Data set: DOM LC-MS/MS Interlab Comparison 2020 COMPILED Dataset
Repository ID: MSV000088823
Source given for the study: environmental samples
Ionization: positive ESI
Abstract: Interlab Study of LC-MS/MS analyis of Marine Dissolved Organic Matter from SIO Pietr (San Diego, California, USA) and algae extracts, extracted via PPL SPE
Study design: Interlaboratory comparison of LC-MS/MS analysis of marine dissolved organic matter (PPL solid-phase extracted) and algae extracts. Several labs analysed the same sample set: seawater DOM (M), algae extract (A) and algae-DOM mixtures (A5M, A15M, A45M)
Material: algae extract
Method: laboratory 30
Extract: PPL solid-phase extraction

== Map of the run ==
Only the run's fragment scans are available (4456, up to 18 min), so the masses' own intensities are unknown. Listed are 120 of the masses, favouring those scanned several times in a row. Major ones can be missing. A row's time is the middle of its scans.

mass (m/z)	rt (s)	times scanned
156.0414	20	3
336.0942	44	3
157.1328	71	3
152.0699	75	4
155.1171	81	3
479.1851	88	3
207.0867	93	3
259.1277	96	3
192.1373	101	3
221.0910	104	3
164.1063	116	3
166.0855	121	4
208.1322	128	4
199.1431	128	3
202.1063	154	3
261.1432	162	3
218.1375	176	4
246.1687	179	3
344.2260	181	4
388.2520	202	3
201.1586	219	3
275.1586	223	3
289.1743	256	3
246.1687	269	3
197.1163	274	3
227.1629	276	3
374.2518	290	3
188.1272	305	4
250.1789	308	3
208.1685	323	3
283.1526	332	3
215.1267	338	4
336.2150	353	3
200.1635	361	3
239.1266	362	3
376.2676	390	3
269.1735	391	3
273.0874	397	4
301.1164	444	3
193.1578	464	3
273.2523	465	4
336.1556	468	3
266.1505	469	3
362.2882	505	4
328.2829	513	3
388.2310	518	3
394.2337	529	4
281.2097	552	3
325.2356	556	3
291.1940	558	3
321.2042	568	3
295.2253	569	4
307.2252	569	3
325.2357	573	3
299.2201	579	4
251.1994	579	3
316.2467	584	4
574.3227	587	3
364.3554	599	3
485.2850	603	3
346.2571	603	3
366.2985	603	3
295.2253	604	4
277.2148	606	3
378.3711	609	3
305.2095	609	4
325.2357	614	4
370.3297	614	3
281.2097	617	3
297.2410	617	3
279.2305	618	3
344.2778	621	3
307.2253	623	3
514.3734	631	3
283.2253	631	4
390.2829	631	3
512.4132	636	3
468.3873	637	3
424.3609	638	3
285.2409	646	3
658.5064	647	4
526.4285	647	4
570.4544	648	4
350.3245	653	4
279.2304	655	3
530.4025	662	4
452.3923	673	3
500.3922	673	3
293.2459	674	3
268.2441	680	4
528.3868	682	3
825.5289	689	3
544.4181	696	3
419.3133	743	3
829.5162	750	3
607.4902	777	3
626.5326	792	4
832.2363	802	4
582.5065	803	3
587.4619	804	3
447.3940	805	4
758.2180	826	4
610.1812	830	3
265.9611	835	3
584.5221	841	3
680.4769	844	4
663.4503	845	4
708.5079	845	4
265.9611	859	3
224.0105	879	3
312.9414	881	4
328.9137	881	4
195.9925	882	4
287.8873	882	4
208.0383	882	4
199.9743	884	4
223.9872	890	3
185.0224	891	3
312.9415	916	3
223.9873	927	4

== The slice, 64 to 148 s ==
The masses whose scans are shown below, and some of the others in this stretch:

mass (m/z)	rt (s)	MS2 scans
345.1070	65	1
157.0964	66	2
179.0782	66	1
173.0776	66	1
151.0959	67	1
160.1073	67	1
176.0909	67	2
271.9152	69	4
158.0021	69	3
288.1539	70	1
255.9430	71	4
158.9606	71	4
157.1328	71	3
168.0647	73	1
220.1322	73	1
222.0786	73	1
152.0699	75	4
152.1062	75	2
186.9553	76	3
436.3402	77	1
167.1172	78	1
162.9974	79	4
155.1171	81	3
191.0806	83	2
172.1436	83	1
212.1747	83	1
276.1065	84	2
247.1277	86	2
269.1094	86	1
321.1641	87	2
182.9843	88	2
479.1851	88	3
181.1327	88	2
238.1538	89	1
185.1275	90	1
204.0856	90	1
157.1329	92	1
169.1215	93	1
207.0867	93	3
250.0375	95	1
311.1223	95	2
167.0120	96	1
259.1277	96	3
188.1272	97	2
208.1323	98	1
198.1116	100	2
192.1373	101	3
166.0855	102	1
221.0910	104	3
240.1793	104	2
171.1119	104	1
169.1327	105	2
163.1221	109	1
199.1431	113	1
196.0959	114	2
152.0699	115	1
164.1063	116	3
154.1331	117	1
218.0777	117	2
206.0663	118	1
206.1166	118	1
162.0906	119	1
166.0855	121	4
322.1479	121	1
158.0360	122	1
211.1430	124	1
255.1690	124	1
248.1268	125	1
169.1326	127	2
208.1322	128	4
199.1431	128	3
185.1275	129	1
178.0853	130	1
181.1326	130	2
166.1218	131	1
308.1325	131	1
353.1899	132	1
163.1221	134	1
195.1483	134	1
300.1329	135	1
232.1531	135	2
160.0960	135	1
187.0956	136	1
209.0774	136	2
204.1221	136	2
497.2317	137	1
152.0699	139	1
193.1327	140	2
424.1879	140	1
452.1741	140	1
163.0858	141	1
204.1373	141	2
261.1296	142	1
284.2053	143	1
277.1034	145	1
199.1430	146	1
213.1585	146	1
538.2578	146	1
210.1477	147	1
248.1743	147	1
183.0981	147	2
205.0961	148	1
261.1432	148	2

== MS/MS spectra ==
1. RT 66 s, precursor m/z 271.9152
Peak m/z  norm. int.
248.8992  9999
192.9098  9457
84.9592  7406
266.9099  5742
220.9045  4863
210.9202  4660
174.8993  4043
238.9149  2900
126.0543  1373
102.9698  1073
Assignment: Reads as inorganic or metal-containing ion. Confidence 0.80.

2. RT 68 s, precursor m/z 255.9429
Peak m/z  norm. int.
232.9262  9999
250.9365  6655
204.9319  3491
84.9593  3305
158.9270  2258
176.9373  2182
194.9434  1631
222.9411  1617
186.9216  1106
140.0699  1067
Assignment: Reads as inorganic or metal-containing ion. Confidence 0.80.

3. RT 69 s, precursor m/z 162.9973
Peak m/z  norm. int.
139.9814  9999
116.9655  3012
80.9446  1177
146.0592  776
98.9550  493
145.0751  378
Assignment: Reads as inorganic or metal-containing ion. Confidence 0.80.

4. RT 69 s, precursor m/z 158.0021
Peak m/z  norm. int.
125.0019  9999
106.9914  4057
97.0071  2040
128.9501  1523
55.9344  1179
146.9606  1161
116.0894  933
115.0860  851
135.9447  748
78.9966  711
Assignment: Not annotated.

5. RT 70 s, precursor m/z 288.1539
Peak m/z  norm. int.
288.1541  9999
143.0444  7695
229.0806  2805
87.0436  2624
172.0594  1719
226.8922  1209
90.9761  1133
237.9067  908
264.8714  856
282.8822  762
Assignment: Ion formula probably C12H22N3O5+. This ion alone may not settle the call. Confidence 0.81.
Peaks:
m/z 288.1541 C12H22N3O5+ precursor
m/z 229.0806 C9H13N2O5+ loss of C3H9N
m/z 172.0594 C7H10NO4+ loss of C5H12N2O
m/z 143.0444 C5H7N2O3+ loss of C7H15NO2
m/z 87.0436 C4H7O2+

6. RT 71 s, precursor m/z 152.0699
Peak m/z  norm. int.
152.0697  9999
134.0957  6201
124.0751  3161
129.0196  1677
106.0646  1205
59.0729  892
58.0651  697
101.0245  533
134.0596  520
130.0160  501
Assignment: Composition C8H10NO2+; not identified further.

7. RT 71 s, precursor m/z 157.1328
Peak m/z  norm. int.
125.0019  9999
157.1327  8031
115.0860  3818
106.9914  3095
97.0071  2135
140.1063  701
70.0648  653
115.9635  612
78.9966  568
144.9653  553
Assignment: Composition C8H17N2O+; not identified further. This scan alone may not settle the call. Some main peaks are unassigned, so the spectrum may be mixed.

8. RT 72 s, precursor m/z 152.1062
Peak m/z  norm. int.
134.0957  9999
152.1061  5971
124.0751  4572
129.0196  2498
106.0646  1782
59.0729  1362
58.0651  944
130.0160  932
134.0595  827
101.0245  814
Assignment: Likely formula C9H13NO ([M+H]+, ion C9H14NO+). Confidence 0.74.
Peaks:
m/z 152.1061 C9H14NO+ precursor
m/z 134.0957 C9H12N+ loss of H2O
m/z 124.0751 C7H10NO+ loss of C2H4
m/z 106.0646 C7H8N+ loss of C2H6O
m/z 58.0651 C3H8N+ loss of C6H6O

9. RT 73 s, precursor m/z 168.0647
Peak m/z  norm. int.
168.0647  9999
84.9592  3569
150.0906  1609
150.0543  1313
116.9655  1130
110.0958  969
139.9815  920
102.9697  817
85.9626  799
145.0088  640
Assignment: Likely formula C8H9NO3 ([M+H]+, ion C8H10NO3+).

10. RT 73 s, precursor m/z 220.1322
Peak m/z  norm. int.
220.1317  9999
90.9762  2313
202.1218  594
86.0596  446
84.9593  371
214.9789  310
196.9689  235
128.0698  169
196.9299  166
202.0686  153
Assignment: Ion formula probably C13H18NO2+.

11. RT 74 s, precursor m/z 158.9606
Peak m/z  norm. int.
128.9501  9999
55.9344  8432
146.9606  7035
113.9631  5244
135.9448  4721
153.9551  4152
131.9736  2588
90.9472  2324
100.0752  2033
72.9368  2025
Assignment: Reads as inorganic or metal-containing ion. Confidence 0.80.

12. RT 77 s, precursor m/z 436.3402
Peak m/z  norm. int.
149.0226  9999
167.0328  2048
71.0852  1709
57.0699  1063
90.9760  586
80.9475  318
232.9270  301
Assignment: Likely formula C26H42O4 ([M+NH4]+, ion C26H46NO4+). Confidence 0.91. Class: Benzene and substituted derivatives.
Peaks:
m/z 167.0328 C8H7O4+
m/z 149.0226 C8H5O3+
m/z 71.0852 C5H11+
m/z 57.0699 C4H9+
Structure candidates for C26H42O4 [M+NH4]+, most likely first:
Dinonyl phthalate, CCCCCCCCCOC(=O)c1ccccc1C(=O)OCCCCCCCCC: 0.11
Octyl decyl phthalate, CCCCCCCCCCOC(=O)c1ccccc1C(=O)OCCCCCCCC: 0.05
1-O-heptyl 2-O-undecyl benzene-1,2-dicarboxylate, CCCCCCCCCCCOC(=O)c1ccccc1C(=O)OCCCCCCC: 0.04
bis(2-ethylheptyl) benzene-1,2-dicarboxylate, CCCCCC(CC)COC(=O)c1ccccc1C(=O)OCC(CC)CCCCC: 0.03
not listed: 0.77

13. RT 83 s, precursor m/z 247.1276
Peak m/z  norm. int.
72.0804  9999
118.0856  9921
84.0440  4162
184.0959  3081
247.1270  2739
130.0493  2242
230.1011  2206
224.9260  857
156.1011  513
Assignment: [M+H]+ of C10H18N2O5, probably gamma-glutamylvaline, CC(C)C(NC(=O)CCC(N)C(=O)O)C(=O)O. Confidence 0.71. Class: Carboxylic acids and derivatives.
Peaks:
m/z 247.1270 C10H19N2O5+ precursor
m/z 230.1011 C10H16NO5+ loss of NH3
m/z 184.0959 C9H14NO3+ loss of CH5NO2
m/z 156.1011 C8H14NO2+ loss of C2H5NO3
m/z 130.0493 C5H8NO3+ loss of C5H11NO2
m/z 118.0856 C5H12NO2+ loss of C5H7NO3
m/z 84.0440 C4H6NO+ loss of C6H13NO4
m/z 72.0804 C4H10N+ valine immonium
Structure candidates for C10H18N2O5 [M+H]+, most likely first:
gamma-glutamylvaline, CC(C)C(NC(=O)CCC(N)C(=O)O)C(=O)O: 0.71
2-amino-5-[[(1S)-1-carboxybutyl]amino]-5-oxopentanoic acid, CCCC(NC(=O)CCC(N)C(=O)O)C(=O)O: 0.04
not listed: 0.25

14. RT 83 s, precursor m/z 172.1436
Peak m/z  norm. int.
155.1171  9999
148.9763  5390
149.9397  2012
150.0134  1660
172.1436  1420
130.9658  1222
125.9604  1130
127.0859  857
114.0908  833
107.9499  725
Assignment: Composition C8H18N3O+; not identified further.

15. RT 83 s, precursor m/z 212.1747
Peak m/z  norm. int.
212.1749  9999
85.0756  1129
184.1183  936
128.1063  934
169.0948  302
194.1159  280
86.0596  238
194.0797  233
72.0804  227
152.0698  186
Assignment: Ion formula probably C11H22N3O+. This ion alone may not settle the call. Confidence 0.87.
Peaks:
m/z 212.1749 C11H22N3O+ precursor
m/z 128.1063 C7H14NO+ loss of C4H8N2
m/z 86.0596 C4H8NO+ loss of C7H14N2
m/z 85.0756 C4H9N2+ loss of C7H13NO
m/z 72.0804 C4H10N+ loss of C7H12N2O

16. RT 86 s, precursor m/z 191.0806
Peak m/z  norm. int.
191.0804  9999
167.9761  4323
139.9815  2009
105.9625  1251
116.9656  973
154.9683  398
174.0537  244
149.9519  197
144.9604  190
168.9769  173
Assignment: Reads as inorganic or metal-containing ion. Confidence 0.80.

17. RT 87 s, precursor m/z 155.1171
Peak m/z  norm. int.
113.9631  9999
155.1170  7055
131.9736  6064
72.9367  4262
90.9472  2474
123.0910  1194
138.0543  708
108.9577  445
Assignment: Ion formula probably C8H15N2O+. Some main peaks are unassigned, so the spectrum may be mixed.

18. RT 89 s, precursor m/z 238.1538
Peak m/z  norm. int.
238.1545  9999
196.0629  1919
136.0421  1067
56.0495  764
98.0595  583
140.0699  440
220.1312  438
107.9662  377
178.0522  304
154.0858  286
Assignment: Ion formula probably C12H20N3O2+. This ion alone may not settle the call.

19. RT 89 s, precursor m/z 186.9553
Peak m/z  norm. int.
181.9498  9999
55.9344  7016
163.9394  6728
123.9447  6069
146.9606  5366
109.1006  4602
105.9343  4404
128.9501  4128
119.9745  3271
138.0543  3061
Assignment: Reads as inorganic or metal-containing ion. Confidence 0.80.

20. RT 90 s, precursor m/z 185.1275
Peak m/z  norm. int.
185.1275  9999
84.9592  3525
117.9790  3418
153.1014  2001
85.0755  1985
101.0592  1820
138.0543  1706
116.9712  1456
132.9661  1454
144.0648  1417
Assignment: Composition C9H17N2O2+; not identified further. This ion alone may not settle the call.

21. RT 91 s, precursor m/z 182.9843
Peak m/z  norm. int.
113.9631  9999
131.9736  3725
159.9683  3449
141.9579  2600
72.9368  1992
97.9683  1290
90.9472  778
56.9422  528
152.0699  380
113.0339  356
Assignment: Reads as inorganic or metal-containing ion. Confidence 0.80.

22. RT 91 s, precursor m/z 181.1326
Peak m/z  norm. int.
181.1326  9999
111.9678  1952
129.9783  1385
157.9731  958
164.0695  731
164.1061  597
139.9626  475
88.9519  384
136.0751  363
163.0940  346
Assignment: Ion formula probably C10H17N2O+. This ion alone may not settle the call.

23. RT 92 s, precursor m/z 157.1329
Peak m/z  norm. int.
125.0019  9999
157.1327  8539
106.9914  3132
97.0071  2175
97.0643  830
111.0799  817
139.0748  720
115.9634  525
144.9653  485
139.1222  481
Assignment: Ion formula probably C8H17N2O+. The call may need more than this one scan. Some main peaks are unassigned, so the spectrum may be mixed.

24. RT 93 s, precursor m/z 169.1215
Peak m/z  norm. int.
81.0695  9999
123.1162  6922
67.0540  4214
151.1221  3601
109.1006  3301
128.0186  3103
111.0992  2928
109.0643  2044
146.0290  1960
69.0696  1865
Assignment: Neutral losses: CH2O2 to 123.1162, C2H4O2 to 109.1006. By mass alone: 123.1162 C9H15+, 109.1006 C8H13+, 109.0643 C7H9O+, 81.0695 C6H9+, 69.0696 C5H9+, 67.0540 C5H7+.

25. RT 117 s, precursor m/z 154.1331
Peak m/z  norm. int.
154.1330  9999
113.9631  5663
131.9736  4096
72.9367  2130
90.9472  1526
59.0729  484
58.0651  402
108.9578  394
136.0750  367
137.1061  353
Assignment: By mass alone: 137.1061 C8H13N2+, 58.0651 C3H8N+.

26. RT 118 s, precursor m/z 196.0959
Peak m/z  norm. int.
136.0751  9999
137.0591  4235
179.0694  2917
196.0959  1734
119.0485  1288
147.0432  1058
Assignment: [M+H]+ of Tyrosine methyl ester (C10H13NO3); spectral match. COC(=O)C(N)Cc1ccc(O)cc1. (Carboxylic acids and derivatives).
Peaks:
m/z 196.0959 C10H14NO3+ precursor
m/z 179.0694 C10H11O3+ loss of NH3
m/z 147.0432 C9H7O2+
m/z 137.0591 C8H9O2+ loss of C2H5NO
m/z 136.0751 C8H10NO+ tyrosine immonium
m/z 119.0485 C8H7O+ loss of C2H7NO2

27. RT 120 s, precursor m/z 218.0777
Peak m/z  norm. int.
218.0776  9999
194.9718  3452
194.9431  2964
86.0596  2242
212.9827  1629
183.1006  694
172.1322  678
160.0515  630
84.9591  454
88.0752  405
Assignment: Elutes with scan 26, and together they fit one molecule, C10H13NO3, as [M+H]+ there and [M+Na]+ here. So this ion is probably C10H13NNaO3+.

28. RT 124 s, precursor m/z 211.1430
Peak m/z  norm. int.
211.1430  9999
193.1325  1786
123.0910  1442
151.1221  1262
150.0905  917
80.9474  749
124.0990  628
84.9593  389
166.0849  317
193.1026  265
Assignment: Composition C11H19N2O2+; not identified further. Confidence 0.99.
Peaks:
m/z 211.1430 C11H19N2O2+ precursor
m/z 193.1325 C11H17N2O+ loss of H2O
m/z 166.0849 C9H12NO2+ loss of C2H7N
m/z 151.1221 C9H15N2+ loss of C2H4O2
m/z 150.0905 C9H12NO+ loss of C2H7NO
m/z 123.0910 C7H11N2+ loss of C4H8O2

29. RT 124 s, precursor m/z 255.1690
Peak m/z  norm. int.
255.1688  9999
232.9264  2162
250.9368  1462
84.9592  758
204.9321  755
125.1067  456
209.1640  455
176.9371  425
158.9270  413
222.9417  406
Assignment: Ion formula probably C13H23N2O3+. This ion alone may not settle the call.

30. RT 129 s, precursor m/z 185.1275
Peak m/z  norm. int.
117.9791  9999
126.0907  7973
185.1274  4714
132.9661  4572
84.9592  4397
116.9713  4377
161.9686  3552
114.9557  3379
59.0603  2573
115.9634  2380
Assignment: Ion formula probably C9H17N2O2+. Some main peaks are unassigned, so the spectrum may be mixed.

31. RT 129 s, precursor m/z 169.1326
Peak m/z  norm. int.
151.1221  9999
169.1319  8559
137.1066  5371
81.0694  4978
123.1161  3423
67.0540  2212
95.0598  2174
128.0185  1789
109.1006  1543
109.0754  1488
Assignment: Composition C9H17N2O+; not identified further. Confidence 0.99.
Peaks:
m/z 169.1319 C9H17N2O+ precursor
m/z 151.1221 C9H15N2+ loss of H2O
m/z 137.1066 C8H13N2+ loss of CH4O
m/z 109.1006 C8H13+ loss of CH4N2O
m/z 109.0754 C6H9N2+ loss of C3H8O
m/z 95.0598 C5H7N2+ loss of C4H10O
m/z 81.0694 C6H9+ loss of C3H8N2O
m/z 67.0540 C5H7+ loss of C4H10N2O

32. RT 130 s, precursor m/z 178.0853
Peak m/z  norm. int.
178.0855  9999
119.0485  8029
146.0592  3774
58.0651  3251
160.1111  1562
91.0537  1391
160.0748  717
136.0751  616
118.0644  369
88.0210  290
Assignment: Composition C10H12NO2+; not identified further. Confidence 0.99.
Peaks:
m/z 178.0855 C10H12NO2+ precursor
m/z 160.0748 C10H10NO+ loss of H2O
m/z 146.0592 C9H8NO+ loss of CH4O
m/z 136.0751 C8H10NO+ loss of C2H2O
m/z 119.0485 C8H7O+ loss of C2H5NO
m/z 118.0644 C8H8N+ loss of C2H4O2
m/z 91.0537 C7H7+ loss of C3H5NO2
m/z 58.0651 C3H8N+ loss of C7H4O2
Structure candidates, most likely first:
3-(methoxymethyl)-1H-indol-5-ol, COCc1c[nH]c2ccc(O)cc12 as [M+H]+: 0.34
N-Acetyldopamine, CC(=O)NCCc1ccc(O)c(O)c1 as [M+H-H2O]+: 0.09
not listed: 0.57

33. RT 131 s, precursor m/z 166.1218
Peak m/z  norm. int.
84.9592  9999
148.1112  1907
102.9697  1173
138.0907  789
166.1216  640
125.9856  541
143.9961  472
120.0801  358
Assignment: Composition C10H16NO+; not identified further. Some main peaks are unassigned, so the spectrum may be mixed.

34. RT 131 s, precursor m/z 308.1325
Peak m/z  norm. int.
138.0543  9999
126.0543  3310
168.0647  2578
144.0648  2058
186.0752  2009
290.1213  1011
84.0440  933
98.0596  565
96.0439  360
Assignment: Likely formula C12H21NO8 ([M+H]+, ion C12H22NO8+). Confidence 0.99. Class: Organooxygen compounds.
Peaks:
m/z 290.1213 C12H20NO7+ loss of H2O
m/z 186.0752 C8H12NO4+ loss of C4H10O4
m/z 168.0647 C8H10NO3+
m/z 144.0648 C6H10NO3+ loss of C6H12O5
m/z 138.0543 C7H8NO2+
m/z 126.0543 C6H8NO2+ loss of C6H14O6
m/z 98.0596 C5H8NO+
m/z 84.0440 C4H6NO+
Structure candidates for C12H21NO8 [M+H]+, most likely first:
COC1OC(CO)C(O)C(OC(C)C(=O)O)C1NC(C)=O: 0.47
not listed: 0.53

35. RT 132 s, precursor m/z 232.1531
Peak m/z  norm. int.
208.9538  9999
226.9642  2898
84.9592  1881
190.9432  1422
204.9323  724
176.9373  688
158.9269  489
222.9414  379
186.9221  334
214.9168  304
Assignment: Composition C11H22NO4+; not identified further. This scan alone may not settle the call. Some main peaks are unassigned, so the spectrum may be mixed.

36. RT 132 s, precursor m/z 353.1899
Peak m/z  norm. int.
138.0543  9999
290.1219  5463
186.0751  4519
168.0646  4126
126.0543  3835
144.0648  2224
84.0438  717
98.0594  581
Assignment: Likely formula C14H25NO8 ([M+NH4]+, ion C14H29N2O8+). Confidence 0.91. Class: Organooxygen compounds.
Peaks:
m/z 290.1219 C12H20NO7+
m/z 186.0751 C8H12NO4+
m/z 168.0646 C8H10NO3+
m/z 144.0648 C6H10NO3+
m/z 138.0543 C7H8NO2+
m/z 126.0543 C6H8NO2+
m/z 98.0594 C5H8NO+
m/z 84.0438 C4H6NO+

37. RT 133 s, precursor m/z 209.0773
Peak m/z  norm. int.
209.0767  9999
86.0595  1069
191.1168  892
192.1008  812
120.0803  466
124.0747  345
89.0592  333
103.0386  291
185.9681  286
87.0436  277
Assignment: By mass alone: 103.0386 C4H7O3+, 89.0592 C4H9O2+, 87.0436 C4H7O2+, 86.0595 C4H8NO+. Possible markers: 89.0592 (polyethylene glycol unit).

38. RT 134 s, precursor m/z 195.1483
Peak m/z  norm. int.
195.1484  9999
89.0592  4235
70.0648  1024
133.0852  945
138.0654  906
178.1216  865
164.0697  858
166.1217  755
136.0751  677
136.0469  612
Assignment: Ion formula probably C11H19N2O+. This ion alone may not settle the call.

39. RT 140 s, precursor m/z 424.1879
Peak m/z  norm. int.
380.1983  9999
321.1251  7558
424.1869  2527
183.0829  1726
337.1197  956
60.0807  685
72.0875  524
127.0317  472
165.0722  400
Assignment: Composition C20H30N3O5S+; not identified further. Confidence 0.98. Class: Lactams.
Peaks:
m/z 424.1869 C20H30N3O5S+ precursor
m/z 380.1983 C19H30N3O3S+ loss of CO2
m/z 337.1197 C16H21N2O4S+ loss of C4H9NO
m/z 321.1251 C16H21N2O3S+ loss of C4H9NO2
m/z 183.0829 C10H15OS+
m/z 165.0722 C10H13S+
m/z 127.0317 C5H7N2S+
m/z 60.0807 C3H10N+

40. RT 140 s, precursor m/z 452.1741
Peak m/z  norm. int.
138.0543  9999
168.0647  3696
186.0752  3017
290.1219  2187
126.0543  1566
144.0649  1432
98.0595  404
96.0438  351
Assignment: Composition C18H30NO12+; not identified further. Confidence 1.00. Class: Organooxygen compounds.
Peaks:
m/z 290.1219 C12H20NO7+ loss of C6H10O5
m/z 186.0752 C8H12NO4+
m/z 168.0647 C8H10NO3+
m/z 144.0649 C6H10NO3+
m/z 138.0543 C7H8NO2+
m/z 126.0543 C6H8NO2+
m/z 98.0595 C5H8NO+

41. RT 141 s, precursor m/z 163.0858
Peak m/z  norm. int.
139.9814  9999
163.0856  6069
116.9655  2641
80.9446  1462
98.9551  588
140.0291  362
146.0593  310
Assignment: Ion formula probably C9H11N2O+. The call may need more than this one scan.

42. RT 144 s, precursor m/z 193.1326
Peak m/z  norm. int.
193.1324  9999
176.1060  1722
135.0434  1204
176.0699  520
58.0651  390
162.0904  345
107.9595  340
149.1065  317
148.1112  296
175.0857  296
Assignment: Composition C11H17N2O+; not identified further. Confidence 0.99.
Peaks:
m/z 193.1324 C11H17N2O+ precursor
m/z 176.1060 C11H14NO+ loss of NH3
m/z 162.0904 C10H12NO+ loss of CH5N
m/z 149.1065 C9H13N2+ loss of C2H4O
m/z 148.1112 C10H14N+ loss of CH3NO
m/z 58.0651 C3H8N+ loss of C8H9NO

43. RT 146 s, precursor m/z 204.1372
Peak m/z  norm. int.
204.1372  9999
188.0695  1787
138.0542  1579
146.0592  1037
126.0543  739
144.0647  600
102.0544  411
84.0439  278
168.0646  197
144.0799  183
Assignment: Ion formula probably C13H18NO+. This ion alone may not settle the call.

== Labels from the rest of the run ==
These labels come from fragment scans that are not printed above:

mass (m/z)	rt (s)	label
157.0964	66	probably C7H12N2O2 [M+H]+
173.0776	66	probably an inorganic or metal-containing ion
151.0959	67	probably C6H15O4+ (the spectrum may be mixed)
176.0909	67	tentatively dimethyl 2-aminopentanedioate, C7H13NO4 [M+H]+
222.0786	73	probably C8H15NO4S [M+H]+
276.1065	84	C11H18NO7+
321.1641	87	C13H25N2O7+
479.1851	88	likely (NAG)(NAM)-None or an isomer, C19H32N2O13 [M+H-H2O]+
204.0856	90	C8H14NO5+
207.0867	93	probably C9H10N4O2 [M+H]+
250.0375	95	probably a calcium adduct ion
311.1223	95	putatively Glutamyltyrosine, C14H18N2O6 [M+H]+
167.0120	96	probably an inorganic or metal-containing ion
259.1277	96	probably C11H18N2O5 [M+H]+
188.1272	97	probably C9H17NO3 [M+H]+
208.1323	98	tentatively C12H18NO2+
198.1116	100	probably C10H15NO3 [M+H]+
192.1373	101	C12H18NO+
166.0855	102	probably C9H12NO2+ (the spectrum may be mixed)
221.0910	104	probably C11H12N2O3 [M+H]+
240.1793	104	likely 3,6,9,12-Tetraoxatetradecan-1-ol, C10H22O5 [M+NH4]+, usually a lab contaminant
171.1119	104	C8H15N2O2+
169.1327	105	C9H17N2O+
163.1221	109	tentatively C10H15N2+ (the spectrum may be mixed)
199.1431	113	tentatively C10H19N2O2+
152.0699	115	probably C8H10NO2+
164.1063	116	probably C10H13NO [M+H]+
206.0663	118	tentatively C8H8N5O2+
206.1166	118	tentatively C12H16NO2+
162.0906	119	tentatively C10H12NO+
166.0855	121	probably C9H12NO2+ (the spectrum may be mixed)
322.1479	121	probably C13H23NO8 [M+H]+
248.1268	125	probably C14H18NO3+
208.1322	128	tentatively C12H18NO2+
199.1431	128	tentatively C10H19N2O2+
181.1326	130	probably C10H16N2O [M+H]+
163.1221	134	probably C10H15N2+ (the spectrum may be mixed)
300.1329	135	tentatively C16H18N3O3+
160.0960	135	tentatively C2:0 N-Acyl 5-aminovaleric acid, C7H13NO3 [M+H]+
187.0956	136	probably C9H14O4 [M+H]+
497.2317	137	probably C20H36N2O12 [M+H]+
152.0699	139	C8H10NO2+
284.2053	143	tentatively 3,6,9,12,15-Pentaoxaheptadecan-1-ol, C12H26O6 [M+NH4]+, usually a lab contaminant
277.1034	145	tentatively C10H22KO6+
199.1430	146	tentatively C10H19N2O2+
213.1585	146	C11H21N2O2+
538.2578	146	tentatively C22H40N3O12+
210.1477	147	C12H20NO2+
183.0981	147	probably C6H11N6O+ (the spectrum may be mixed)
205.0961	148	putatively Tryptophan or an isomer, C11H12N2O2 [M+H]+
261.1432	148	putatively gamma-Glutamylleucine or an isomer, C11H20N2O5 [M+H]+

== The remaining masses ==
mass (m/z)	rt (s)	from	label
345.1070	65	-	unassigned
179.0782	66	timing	probably [M+Na]+ of the molecule that gives 157.0964 (C7H12N2O2)
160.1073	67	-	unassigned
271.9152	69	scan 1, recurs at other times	probably an inorganic or metal-containing ion (perhaps background, or a peak's tail)
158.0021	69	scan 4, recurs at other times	unassigned (perhaps background, or a peak's tail)
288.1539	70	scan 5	tentatively C12H22N3O5+
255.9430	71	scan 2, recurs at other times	probably an inorganic or metal-containing ion (perhaps background, or a peak's tail)
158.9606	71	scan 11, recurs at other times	probably an inorganic or metal-containing ion (perhaps background, or a peak's tail)
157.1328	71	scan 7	probably C8H17N2O+ (the spectrum may be mixed)
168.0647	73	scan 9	probably C8H9NO3 [M+H]+
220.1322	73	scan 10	tentatively C13H18NO2+
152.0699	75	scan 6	probably C8H10NO2+
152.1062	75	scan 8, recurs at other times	probably C9H13NO [M+H]+ (perhaps background, or a peak's tail)
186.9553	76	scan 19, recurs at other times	probably an inorganic or metal-containing ion (perhaps background, or a peak's tail)
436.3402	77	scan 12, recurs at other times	probably C26H42O4 [M+NH4]+ (perhaps background, or a peak's tail)
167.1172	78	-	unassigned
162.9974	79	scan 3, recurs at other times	probably an inorganic or metal-containing ion (perhaps background, or a peak's tail)
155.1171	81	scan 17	tentatively C8H15N2O+ (the spectrum may be mixed)
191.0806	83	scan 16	probably an inorganic or metal-containing ion
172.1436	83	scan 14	probably C8H18N3O+
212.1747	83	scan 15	tentatively C11H22N3O+
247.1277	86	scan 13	likely gamma-glutamylvaline, C10H18N2O5 [M+H]+
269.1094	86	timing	probably [M+Na]+ of the molecule that gives 247.1277 (likely gamma-glutamylvaline)
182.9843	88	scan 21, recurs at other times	probably an inorganic or metal-containing ion (perhaps background, or a peak's tail)
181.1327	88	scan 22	tentatively C10H17N2O+
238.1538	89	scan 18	tentatively C12H20N3O2+
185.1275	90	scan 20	probably C9H17N2O2+
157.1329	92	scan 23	tentatively C8H17N2O+ (the spectrum may be mixed)
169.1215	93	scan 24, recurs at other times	unassigned (perhaps background, or a peak's tail)
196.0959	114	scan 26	putatively Tyrosine methyl ester, C10H13NO3 [M+H]+
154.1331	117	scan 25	unassigned
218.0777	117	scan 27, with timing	probably [M+Na]+ of the molecule that gives 196.0959 (putatively Tyrosine methyl ester)
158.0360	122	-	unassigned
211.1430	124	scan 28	C11H19N2O2+
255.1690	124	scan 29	tentatively C13H23N2O3+
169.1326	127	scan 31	C9H17N2O+
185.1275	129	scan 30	tentatively C9H17N2O2+ (the spectrum may be mixed)
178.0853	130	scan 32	C10H12NO2+
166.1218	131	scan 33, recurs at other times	probably C10H16NO+ (the spectrum may be mixed) (perhaps background, or a peak's tail)
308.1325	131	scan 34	probably C12H21NO8 [M+H]+
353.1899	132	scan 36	probably C14H25NO8 [M+NH4]+
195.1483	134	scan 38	tentatively C11H19N2O+
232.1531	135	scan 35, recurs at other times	probably C11H22NO4+ (the spectrum may be mixed) (perhaps background, or a peak's tail)
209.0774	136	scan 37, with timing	probably [M+Na]+ of the molecule that gives 187.0956 (C9H14O4)
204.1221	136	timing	probably [M+NH4]+ of the molecule that gives 187.0956 (C9H14O4)
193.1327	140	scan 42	C11H17N2O+
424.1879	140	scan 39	C20H30N3O5S+
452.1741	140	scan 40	C18H30NO12+
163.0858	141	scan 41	tentatively C9H11N2O+
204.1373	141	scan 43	tentatively C13H18NO+
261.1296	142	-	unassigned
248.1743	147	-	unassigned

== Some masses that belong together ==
- At 66 s, 2 masses probably come from one molecule, C7H12N2O2: 157.0964 [M+H]+ and 179.0782 [M+Na]+.
- At 86 s, 2 masses probably come from one molecule, likely gamma-glutamylvaline (C10H18N2O5): 247.1277 [M+H]+ and 269.1094 [M+Na]+.
- At 114 s, 2 masses probably come from one molecule, putatively Tyrosine methyl ester (C10H13NO3): 196.0959 [M+H]+ and 218.0777 [M+Na]+.
- At 136 s, 3 masses probably come from one molecule, C9H14O4: 187.0956 [M+H]+, 209.0774 [M+Na]+ and 204.1221 [M+NH4]+.